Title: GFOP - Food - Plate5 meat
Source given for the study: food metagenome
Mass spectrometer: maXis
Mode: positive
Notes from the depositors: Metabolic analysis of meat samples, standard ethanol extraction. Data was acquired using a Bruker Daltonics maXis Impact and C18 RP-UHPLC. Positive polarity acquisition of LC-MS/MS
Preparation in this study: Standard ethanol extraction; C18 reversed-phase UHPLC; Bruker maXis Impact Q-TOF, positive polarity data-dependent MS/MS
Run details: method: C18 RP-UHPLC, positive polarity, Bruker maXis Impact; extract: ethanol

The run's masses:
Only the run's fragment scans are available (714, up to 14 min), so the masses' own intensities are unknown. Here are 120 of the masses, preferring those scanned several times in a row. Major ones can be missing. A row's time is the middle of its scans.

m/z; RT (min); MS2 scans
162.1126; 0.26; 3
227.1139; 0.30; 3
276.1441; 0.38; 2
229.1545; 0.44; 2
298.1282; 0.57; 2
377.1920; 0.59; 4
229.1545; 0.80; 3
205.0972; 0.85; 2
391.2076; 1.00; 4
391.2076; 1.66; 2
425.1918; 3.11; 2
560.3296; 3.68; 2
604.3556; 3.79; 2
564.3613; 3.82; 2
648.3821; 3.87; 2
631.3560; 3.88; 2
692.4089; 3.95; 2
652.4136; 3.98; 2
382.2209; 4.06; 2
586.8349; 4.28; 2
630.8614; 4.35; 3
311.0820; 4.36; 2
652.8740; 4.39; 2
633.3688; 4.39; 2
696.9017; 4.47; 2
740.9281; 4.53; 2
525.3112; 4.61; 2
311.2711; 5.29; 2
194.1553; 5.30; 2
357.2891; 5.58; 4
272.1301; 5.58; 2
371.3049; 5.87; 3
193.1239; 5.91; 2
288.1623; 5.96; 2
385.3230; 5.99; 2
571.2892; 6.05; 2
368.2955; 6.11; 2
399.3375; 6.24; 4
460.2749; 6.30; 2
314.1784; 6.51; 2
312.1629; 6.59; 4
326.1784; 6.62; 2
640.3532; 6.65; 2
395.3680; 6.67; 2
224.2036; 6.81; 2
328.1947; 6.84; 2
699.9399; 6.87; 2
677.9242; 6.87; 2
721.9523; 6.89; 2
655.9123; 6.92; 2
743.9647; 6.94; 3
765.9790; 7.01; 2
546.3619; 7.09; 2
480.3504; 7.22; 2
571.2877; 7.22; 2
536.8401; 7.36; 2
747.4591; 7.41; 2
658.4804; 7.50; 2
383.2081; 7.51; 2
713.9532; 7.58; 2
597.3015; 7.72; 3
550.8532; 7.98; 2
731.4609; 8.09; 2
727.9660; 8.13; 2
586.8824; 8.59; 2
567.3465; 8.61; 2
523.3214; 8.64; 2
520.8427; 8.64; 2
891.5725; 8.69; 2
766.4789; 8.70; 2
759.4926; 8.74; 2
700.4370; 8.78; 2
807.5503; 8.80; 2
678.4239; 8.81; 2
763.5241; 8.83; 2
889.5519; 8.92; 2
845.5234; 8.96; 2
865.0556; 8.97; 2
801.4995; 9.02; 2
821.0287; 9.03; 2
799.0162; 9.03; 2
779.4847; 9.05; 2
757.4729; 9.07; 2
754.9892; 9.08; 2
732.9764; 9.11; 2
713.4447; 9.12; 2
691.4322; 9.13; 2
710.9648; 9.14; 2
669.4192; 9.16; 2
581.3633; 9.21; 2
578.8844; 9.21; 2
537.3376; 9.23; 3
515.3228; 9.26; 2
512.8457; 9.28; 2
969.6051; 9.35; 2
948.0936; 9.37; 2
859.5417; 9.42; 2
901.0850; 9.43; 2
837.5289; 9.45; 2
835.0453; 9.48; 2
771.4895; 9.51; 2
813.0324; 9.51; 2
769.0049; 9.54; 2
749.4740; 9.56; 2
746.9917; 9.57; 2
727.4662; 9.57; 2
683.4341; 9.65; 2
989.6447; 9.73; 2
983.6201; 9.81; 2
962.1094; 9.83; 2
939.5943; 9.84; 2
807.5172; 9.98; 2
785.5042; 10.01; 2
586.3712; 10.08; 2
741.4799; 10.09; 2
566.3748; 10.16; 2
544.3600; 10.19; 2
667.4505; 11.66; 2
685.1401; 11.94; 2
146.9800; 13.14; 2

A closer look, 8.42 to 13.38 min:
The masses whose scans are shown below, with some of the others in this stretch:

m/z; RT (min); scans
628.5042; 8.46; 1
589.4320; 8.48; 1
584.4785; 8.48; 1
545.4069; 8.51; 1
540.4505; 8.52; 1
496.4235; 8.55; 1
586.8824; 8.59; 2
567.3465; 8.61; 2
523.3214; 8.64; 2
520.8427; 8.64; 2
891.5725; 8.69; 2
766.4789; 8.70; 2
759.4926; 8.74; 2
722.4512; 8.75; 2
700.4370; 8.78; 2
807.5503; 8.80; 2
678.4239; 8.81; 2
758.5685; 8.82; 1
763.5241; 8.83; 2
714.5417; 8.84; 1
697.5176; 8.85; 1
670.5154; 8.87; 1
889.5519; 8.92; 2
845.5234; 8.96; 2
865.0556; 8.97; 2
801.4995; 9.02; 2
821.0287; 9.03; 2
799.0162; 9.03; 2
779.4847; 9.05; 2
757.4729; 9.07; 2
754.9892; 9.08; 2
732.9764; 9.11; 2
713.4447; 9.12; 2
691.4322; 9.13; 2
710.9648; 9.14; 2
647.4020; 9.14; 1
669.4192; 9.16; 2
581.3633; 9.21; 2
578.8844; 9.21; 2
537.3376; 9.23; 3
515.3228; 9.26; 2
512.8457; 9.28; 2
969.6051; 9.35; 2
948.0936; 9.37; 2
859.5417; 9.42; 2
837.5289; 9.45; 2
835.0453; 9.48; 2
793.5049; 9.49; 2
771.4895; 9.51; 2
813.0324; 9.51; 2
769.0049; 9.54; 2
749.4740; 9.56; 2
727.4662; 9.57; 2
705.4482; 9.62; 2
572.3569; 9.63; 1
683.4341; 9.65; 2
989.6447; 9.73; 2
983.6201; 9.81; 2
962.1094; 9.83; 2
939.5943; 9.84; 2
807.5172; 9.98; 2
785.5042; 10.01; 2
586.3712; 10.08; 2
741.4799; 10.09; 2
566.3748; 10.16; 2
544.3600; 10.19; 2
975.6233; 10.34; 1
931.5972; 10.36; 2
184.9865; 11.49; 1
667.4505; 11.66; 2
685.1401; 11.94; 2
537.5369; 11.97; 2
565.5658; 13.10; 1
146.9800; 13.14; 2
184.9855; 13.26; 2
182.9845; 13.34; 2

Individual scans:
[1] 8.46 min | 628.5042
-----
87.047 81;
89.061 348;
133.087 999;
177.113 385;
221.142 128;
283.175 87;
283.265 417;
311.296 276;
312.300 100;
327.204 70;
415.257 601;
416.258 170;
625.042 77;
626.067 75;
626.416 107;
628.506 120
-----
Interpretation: Likely formula C32H66O10 ([M+NH4]+, ion C32H70NO10+). Estimated probability 0.72.
Assigned peaks: 89.061: C4H9O2+; 177.113: C8H17O4+; 283.175: C12H27O7+; 283.265: C18H35O2+; 311.296: C20H39O2+; 327.204: C14H31O8+; 415.257: C18H39O10+; 628.506: C32H70NO10+ (precursor)
Chance of each structure for C32H66O10 [M+NH4]+: CCCCCCCCCCCCCCOCCOCCOCCOCCOCCOCCOCCOCCOCCO: 0.28; CCCCCCCCCCCCC(C)OCCOCCOCCOCCOCCOCCOCCOCCOCCO (in silico): 0.07; something else: 0.65

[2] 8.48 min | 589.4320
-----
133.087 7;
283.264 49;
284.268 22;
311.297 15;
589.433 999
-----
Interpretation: Tentatively CCCCCCCCCCCCCCOCCOCCOCCOCCOCCOCCOCCOCCO or a related isomer (C30H62O9, [M+Na]+). This ion alone may not settle the call. Estimated probability 0.51.
Assigned peaks: 283.264: C18H35O2+; 311.297: C20H39O2+; 589.433: C30H62NaO9+ (precursor)

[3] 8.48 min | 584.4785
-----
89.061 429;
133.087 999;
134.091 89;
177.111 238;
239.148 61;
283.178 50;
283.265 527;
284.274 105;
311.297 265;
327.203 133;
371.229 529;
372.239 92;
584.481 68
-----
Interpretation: Elutes with scan 2, and together they fit one molecule, C30H62O9, as [M+Na]+ there and [M+NH4]+ here. Tentatively CCCCCCCCCCCCCCOCCOCCOCCOCCOCCOCCOCCOCCO or a related isomer (C30H62O9, [M+NH4]+). Estimated probability 0.53. Likely class: Organooxygen compounds. This scan alone may not settle the call.
Assigned peaks: 89.061: C4H9O2+; 239.148: C10H23O6+; 283.178: C12H27O7+; 283.265: C18H35O2+; 311.297: C20H39O2+; 327.203: C14H31O8+; 371.229: C16H35O9+; 584.481: C30H66NO9+ (precursor)

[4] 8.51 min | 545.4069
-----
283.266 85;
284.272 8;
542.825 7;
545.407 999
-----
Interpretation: Likely formula C28H58O8 ([M+Na]+, ion C28H58NaO8+). This ion alone may not settle the call. Estimated probability 0.85.
Assigned peaks: 283.266: C18H35O2+; 545.407: C28H58NaO8+ (precursor)

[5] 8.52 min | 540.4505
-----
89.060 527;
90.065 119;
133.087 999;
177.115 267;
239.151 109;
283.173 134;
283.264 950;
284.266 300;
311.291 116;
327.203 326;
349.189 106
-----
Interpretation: Elutes with scan 4, and together they fit one molecule, C28H58O8, as [M+Na]+ there and [M+NH4]+ here. That would make the ion C28H62NO8+.
Assigned peaks: 239.151: C10H23O6+; 283.173: C12H27O7+; 283.264: C18H35O2+; 327.203: C14H31O8+

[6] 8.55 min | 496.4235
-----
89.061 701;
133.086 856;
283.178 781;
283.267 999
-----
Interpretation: Tentative composition C26H58NO7+. Estimated probability 0.78. Likely class: Organooxygen compounds.
Assigned peaks: 283.178: C12H27O7+

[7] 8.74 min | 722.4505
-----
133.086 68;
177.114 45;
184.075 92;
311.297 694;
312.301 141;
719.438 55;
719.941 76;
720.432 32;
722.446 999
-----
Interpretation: Candidate ion formulas, none certain: C39H64NO11+ 0.22; C36H68NO11S+ 0.10. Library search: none.

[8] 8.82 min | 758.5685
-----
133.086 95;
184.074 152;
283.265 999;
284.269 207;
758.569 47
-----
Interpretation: [M+NH4]+ of C38H76O13; probably CCCCCCCCCCCCCCCC(=O)OCCOCCOCCOCCOCCOCCOCCOCCOCCOCCOCCO or a near isomer. Estimated probability 0.71. Likely class: Fatty Acyls.
Assigned peaks: 283.265: C18H35O2+; 758.569: C38H80NO13+ (precursor)

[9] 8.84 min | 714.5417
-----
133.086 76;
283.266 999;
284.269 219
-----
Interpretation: [M+NH4]+ of C36H72O12; probably CCCCCCCCCCCCCCCC(=O)OCCOCCOCCOCCOCCOCCOCCOCCOCCOCCO or a near isomer. Estimated probability 0.74. Likely class: Fatty Acyls.
Assigned peaks: 283.266: C18H35O2+

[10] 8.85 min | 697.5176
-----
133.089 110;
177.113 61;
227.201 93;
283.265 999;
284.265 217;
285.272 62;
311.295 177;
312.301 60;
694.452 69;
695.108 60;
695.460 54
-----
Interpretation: Comes out with scan 9, and the two masses fit one molecule, C36H72O12, as [M+NH4]+ there and [M+H]+ here. Tentatively CCCCCCCCCCCCCCCC(=O)OCCOCCOCCOCCOCCOCCOCCOCCOCCOCCO or a related isomer (C36H72O12, [M+H]+). Estimated probability 0.61. Likely class: Fatty Acyls.
Assigned peaks: 177.113: C8H17O4+; 227.201: C14H27O2+; 283.265: C18H35O2+; 311.295: C20H39O2+

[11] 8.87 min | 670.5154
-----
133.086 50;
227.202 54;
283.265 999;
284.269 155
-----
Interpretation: [M+NH4]+ of C34H68O11; probably CCCCCCCCCCCCCCCC(=O)OCCOCCOCCOCCOCCOCCOCCOCCOCCO or a near isomer. Estimated probability 0.70. Likely class: Fatty Acyls.
Assigned peaks: 227.202: C14H27O2+; 283.265: C18H35O2+

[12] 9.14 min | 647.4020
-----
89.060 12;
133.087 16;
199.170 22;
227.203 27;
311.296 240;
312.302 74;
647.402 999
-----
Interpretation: By mass alone: 89.060 C4H9O2+. Candidate ion formulas, none certain: C33H59O12+ 0.35. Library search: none.

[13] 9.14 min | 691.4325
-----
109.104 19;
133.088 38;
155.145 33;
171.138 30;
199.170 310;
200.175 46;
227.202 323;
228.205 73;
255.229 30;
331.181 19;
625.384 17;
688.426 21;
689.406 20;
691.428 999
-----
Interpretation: C41H52FN8O+ fits the precursor's mass; [M+H]+ of C41H51FN8O. Structure not assigned.
Assigned peaks: 155.145: C10H19O+; 255.229: C12H27N6+; 691.428: C41H52FN8O+ (precursor)

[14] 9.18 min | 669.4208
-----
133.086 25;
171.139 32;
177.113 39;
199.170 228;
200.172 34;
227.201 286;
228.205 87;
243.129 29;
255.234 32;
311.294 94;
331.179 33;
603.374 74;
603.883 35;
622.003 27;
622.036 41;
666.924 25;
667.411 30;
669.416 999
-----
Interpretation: Candidate ion formulas, none certain: C36H61O11+ 0.35. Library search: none.

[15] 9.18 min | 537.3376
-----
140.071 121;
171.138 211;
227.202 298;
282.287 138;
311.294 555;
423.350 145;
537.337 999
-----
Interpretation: Candidate ion formulas, none certain: C29H49N2O5S+ 0.14. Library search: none.

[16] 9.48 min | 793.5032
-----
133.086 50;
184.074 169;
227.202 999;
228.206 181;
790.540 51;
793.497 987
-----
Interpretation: Tentative composition C42H75NaO10P+. This ion alone may not settle the call. Estimated probability 0.88.
Assigned peaks: 227.202: C14H27O2+; 793.497: C42H75NaO10P+ (precursor)

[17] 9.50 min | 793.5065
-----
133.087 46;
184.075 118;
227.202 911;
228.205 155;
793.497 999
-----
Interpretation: Tentative composition C42H75NaO10P+. This ion alone may not settle the call. Estimated probability 0.56.
Assigned peaks: 227.202: C14H27O2+; 793.497: C42H75NaO10P+ (precursor)

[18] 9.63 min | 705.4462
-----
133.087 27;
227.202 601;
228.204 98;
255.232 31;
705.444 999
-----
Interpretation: Candidate ion formulas, none certain: C36H65O13+ 0.17. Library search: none.

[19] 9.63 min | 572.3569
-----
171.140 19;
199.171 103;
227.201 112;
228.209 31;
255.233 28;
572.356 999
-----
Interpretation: Candidate ion formulas, none certain: C33H50NO7+ 0.18. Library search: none.

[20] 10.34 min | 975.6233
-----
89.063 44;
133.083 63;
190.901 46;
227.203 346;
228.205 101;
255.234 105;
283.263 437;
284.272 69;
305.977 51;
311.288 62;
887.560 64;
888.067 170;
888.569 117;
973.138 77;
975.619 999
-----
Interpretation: [M+NH4]+ of C53H83NO14: 001, RAD, COC1CC2CCC(C)C(O)(O2)C(=O)C(=O)N2CCCCC2C(=O)OC(C(C)CC2CCC(OCCO)C(OC)C2)CC(=O)C(C)C=C(C)C(O)C(OC)C(=O)C(C)CC(C)C=CC=CC=C1C, or an isomer much like it. Estimated probability 0.93.
Assigned peaks: 227.203: C14H27O2+; 255.234: C16H31O2+; 283.263: C18H35O2+; 975.619: C53H87N2O14+ (precursor)
Chance of each structure for C53H83NO14 [M+NH4]+: 001, RAD, COC1CC2CCC(C)C(O)(O2)C(=O)C(=O)N2CCCCC2C(=O)OC(C(C)CC2CCC(OCCO)C(OC)C2)CC(=O)C(C)C=C(C)C(O)C(OC)C(=O)C(C)CC(C)C=CC=CC=C1C: 0.11; something else: 0.89

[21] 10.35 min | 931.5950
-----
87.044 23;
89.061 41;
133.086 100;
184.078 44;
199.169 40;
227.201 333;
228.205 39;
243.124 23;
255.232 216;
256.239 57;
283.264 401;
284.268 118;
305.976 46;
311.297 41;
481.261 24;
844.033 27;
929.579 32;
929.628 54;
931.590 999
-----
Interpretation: By mass alone: 89.061 C4H9O2+, 87.044 C4H7O2+. No formula scored well. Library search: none.

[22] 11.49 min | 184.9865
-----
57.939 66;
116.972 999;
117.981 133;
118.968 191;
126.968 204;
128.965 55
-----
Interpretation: Reads as inorganic or metal-containing ion. Estimated probability 0.80.

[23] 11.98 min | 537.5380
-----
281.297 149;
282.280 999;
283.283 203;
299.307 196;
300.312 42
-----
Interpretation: Tentatively N-[2-(hexadecanoylamino)ethyl]hexadecanamide, CCCCCCCCCCCCCCCC(=O)NCCNC(=O)CCCCCCCCCCCCCCC or a related isomer (C34H68N2O2, [M+H]+). Estimated probability 0.68. Likely class: Fatty Acyls.
Assigned peaks: 281.297: C18H37N2+; 282.280: C18H36NO+; 299.307: C18H39N2O+

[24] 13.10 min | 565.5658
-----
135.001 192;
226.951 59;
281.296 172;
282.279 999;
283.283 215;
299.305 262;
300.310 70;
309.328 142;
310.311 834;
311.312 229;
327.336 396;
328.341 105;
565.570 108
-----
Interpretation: Tentatively N-[2-(hexadecanoylamino)ethyl]octadecanamide, CCCCCCCCCCCCCCCCCC(=O)NCCNC(=O)CCCCCCCCCCCCCCC or a related isomer (C36H72N2O2, [M+H]+). Estimated probability 0.64. Likely class: Fatty Acyls.
Assigned peaks: 281.296: C18H37N2+; 282.279: C18H36NO+; 299.305: C18H39N2O+; 309.328: C20H41N2+; 310.311: C20H40NO+; 327.336: C20H43N2O+; 565.570: C36H73N2O2+ (precursor)

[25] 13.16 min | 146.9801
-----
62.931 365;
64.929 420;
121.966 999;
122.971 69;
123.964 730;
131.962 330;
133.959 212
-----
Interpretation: Reads as inorganic or metal-containing ion. Estimated probability 0.80.

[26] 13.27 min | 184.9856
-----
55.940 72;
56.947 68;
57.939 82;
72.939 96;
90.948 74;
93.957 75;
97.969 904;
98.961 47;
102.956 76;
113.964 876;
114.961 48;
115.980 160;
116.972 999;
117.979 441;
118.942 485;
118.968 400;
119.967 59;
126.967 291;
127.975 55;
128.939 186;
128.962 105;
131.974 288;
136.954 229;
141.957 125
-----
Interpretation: Reads as inorganic or metal-containing ion. Estimated probability 0.80.

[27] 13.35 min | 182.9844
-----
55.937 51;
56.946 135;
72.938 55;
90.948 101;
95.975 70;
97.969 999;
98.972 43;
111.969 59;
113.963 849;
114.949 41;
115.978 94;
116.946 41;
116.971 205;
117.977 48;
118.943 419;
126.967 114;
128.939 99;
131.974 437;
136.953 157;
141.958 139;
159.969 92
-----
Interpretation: Reads as inorganic or metal-containing ion. Estimated probability 0.80.

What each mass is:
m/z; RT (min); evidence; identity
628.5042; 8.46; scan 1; probably C32H66O10 [M+NH4]+
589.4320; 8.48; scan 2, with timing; probably [M+Na]+ of the molecule that gives 584.4785 (tentatively CCCCCCCCCCCCCCOCCOCCOCCOCCOCCOCCOCCOCCO or an isomer), usually a lab contaminant
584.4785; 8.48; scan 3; tentatively CCCCCCCCCCCCCCOCCOCCOCCOCCOCCOCCOCCOCCO or an isomer, C30H62O9 [M+NH4]+, usually a lab contaminant
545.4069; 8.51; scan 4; probably C28H58O8 [M+Na]+
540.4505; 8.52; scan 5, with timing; probably [M+NH4]+ of the molecule that gives 545.4069 (C28H58O8)
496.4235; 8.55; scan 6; tentatively C26H58NO7+
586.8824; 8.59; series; probably a PEG-type polymer or detergent, one of a series with steps of C2H4O
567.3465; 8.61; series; probably a PEG-type polymer or detergent, one of a series with steps of C2H4O
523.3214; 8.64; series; probably a PEG-type polymer or detergent, one of a series with steps of C2H4O
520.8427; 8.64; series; probably a PEG-type polymer or detergent, one of a series with steps of C2H4O
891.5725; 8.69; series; probably a PEG-type polymer or detergent, one of a series with steps of C2H4O
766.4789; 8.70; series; probably a PEG-type polymer or detergent, one of a series with steps of C2H4O
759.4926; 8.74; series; probably a PEG-type polymer or detergent, one of a series with steps of C2H4O
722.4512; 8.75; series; probably a PEG-type polymer or detergent, one of a series with steps of C2H4O
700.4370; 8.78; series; probably a PEG-type polymer or detergent, one of a series with steps of C2H4O
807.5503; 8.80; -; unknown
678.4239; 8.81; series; probably a PEG-type polymer or detergent, one of a series with steps of C2H4O
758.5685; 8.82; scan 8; likely CCCCCCCCCCCCCCCC(=O)OCCOCCOCCOCCOCCOCCOCCOCCOCCOCCOCCO or an isomer, C38H76O13 [M+NH4]+, usually a lab contaminant
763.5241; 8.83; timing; probably [M+Na]+ of the molecule that gives 758.5685 (C38H76O13), usually a lab contaminant
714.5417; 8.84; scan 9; likely CCCCCCCCCCCCCCCC(=O)OCCOCCOCCOCCOCCOCCOCCOCCOCCOCCO or an isomer, C36H72O12 [M+NH4]+, usually a lab contaminant
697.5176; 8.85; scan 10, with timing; probably [M+H]+ of the molecule that gives 714.5417 (C36H72O12), usually a lab contaminant
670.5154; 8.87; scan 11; likely CCCCCCCCCCCCCCCC(=O)OCCOCCOCCOCCOCCOCCOCCOCCOCCO or an isomer, C34H68O11 [M+NH4]+, usually a lab contaminant
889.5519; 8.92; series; probably a PEG-type polymer or detergent, one of a series with steps of C2H4O
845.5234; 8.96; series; probably a PEG-type polymer or detergent, one of a series with steps of C2H4O
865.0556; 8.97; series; probably a PEG-type polymer or detergent, one of a series with steps of C2H4O
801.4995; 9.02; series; probably a PEG-type polymer or detergent, one of a series with steps of C2H4O
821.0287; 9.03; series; probably a PEG-type polymer or detergent, one of a series with steps of C2H4O
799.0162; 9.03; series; probably a PEG-type polymer or detergent, one of a series with steps of C2H4O
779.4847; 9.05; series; probably a PEG-type polymer or detergent, one of a series with steps of C2H4O
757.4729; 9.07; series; probably a PEG-type polymer or detergent, one of a series with steps of C2H4O
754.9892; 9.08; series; probably a PEG-type polymer or detergent, one of a series with steps of C2H4O
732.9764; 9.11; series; probably a PEG-type polymer or detergent, one of a series with steps of C2H4O
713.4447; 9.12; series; probably a PEG-type polymer or detergent, one of a series with steps of C2H4O
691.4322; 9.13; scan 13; probably C41H51FN8O [M+H]+
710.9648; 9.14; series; probably a PEG-type polymer or detergent, one of a series with steps of C2H4O
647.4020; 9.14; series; probably a PEG-type polymer or detergent, one of a series with steps of C2H4O
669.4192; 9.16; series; probably a PEG-type polymer or detergent, one of a series with steps of C2H4O
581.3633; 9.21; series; probably a PEG-type polymer or detergent, one of a series with steps of C2H4O
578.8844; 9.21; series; probably a PEG-type polymer or detergent, one of a series with steps of C2H4O
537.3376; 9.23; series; probably a PEG-type polymer or detergent, one of a series with steps of C2H4O
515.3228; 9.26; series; probably a PEG-type polymer or detergent, one of a series with steps of C2H4O
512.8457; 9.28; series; probably a PEG-type polymer or detergent, one of a series with steps of C2H4O
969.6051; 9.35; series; probably a PEG-type polymer or detergent, one of a series with steps of C2H4O
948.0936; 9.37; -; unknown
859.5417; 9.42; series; probably a PEG-type polymer or detergent, one of a series with steps of C2H4O
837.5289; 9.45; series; probably a PEG-type polymer or detergent, one of a series with steps of C2H4O
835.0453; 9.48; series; probably a PEG-type polymer or detergent, one of a series with steps of C2H4O
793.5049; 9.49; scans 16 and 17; tentatively C42H75NaO10P+, in a PEG-type series, so probably a contaminant
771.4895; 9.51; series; probably a PEG-type polymer or detergent, one of a series with steps of C2H4O
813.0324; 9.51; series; probably a PEG-type polymer or detergent, one of a series with steps of C2H4O
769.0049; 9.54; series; probably a PEG-type polymer or detergent, one of a series with steps of C2H4O
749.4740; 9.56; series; probably a PEG-type polymer or detergent, one of a series with steps of C2H4O
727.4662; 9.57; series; probably a PEG-type polymer or detergent, one of a series with steps of C2H4O
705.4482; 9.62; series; probably a PEG-type polymer or detergent, one of a series with steps of C2H4O
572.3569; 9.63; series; probably a PEG-type polymer or detergent, one of a series with steps of C2H4O
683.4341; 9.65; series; probably a PEG-type polymer or detergent, one of a series with steps of C2H4O
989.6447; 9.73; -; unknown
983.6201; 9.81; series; probably a PEG-type polymer or detergent, one of a series with steps of C2H4O
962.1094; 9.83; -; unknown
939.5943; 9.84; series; probably a PEG-type polymer or detergent, one of a series with steps of C2H4O
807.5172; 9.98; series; probably a PEG-type polymer or detergent, one of a series with steps of C2H4O
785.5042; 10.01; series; probably a PEG-type polymer or detergent, one of a series with steps of C2H4O
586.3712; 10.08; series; probably a PEG-type polymer or detergent, one of a series with steps of C2H4O
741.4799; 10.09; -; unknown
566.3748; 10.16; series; probably a PEG-type polymer or detergent, one of a series with steps of C2H4O
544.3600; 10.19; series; probably a PEG-type polymer or detergent, one of a series with steps of C2H4O
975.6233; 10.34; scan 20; 001, RAD or an isomer, C53H83NO14 [M+NH4]+
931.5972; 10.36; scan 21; unknown
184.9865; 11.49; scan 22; probably an inorganic or metal-containing ion
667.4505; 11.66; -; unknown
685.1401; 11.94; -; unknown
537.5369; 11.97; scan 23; tentatively N-[2-(hexadecanoylamino)ethyl]hexadecanamide or an isomer, C34H68N2O2 [M+H]+, usually a lab contaminant
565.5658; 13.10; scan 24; tentatively N-[2-(hexadecanoylamino)ethyl]octadecanamide or an isomer, C36H72N2O2 [M+H]+, usually a lab contaminant
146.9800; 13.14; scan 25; probably an inorganic or metal-containing ion
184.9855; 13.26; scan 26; probably an inorganic or metal-containing ion
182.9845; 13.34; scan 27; probably an inorganic or metal-containing ion

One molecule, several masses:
- At 8.48 min, 2 masses probably come from one molecule, tentatively CCCCCCCCCCCCCCOCCOCCOCCOCCOCCOCCOCCOCCO or an isomer (C30H62O9), usually a lab contaminant: 584.4785 [M+NH4]+ and 589.4320 [M+Na]+.
- At 8.51 min, 2 masses probably come from one molecule, C28H58O8: 545.4069 [M+Na]+ and 540.4505 [M+NH4]+.
- At 8.82 min, 2 masses probably come from one molecule, likely CCCCCCCCCCCCCCCC(=O)OCCOCCOCCOCCOCCOCCOCCOCCOCCOCCOCCO or an isomer (C38H76O13), usually a lab contaminant: 758.5685 [M+NH4]+ and 763.5241 [M+Na]+.
- At 8.84 min, 2 masses probably come from one molecule, likely CCCCCCCCCCCCCCCC(=O)OCCOCCOCCOCCOCCOCCOCCOCCOCCOCCO or an isomer (C36H72O12), usually a lab contaminant: 714.5417 [M+NH4]+ and 697.5176 [M+H]+.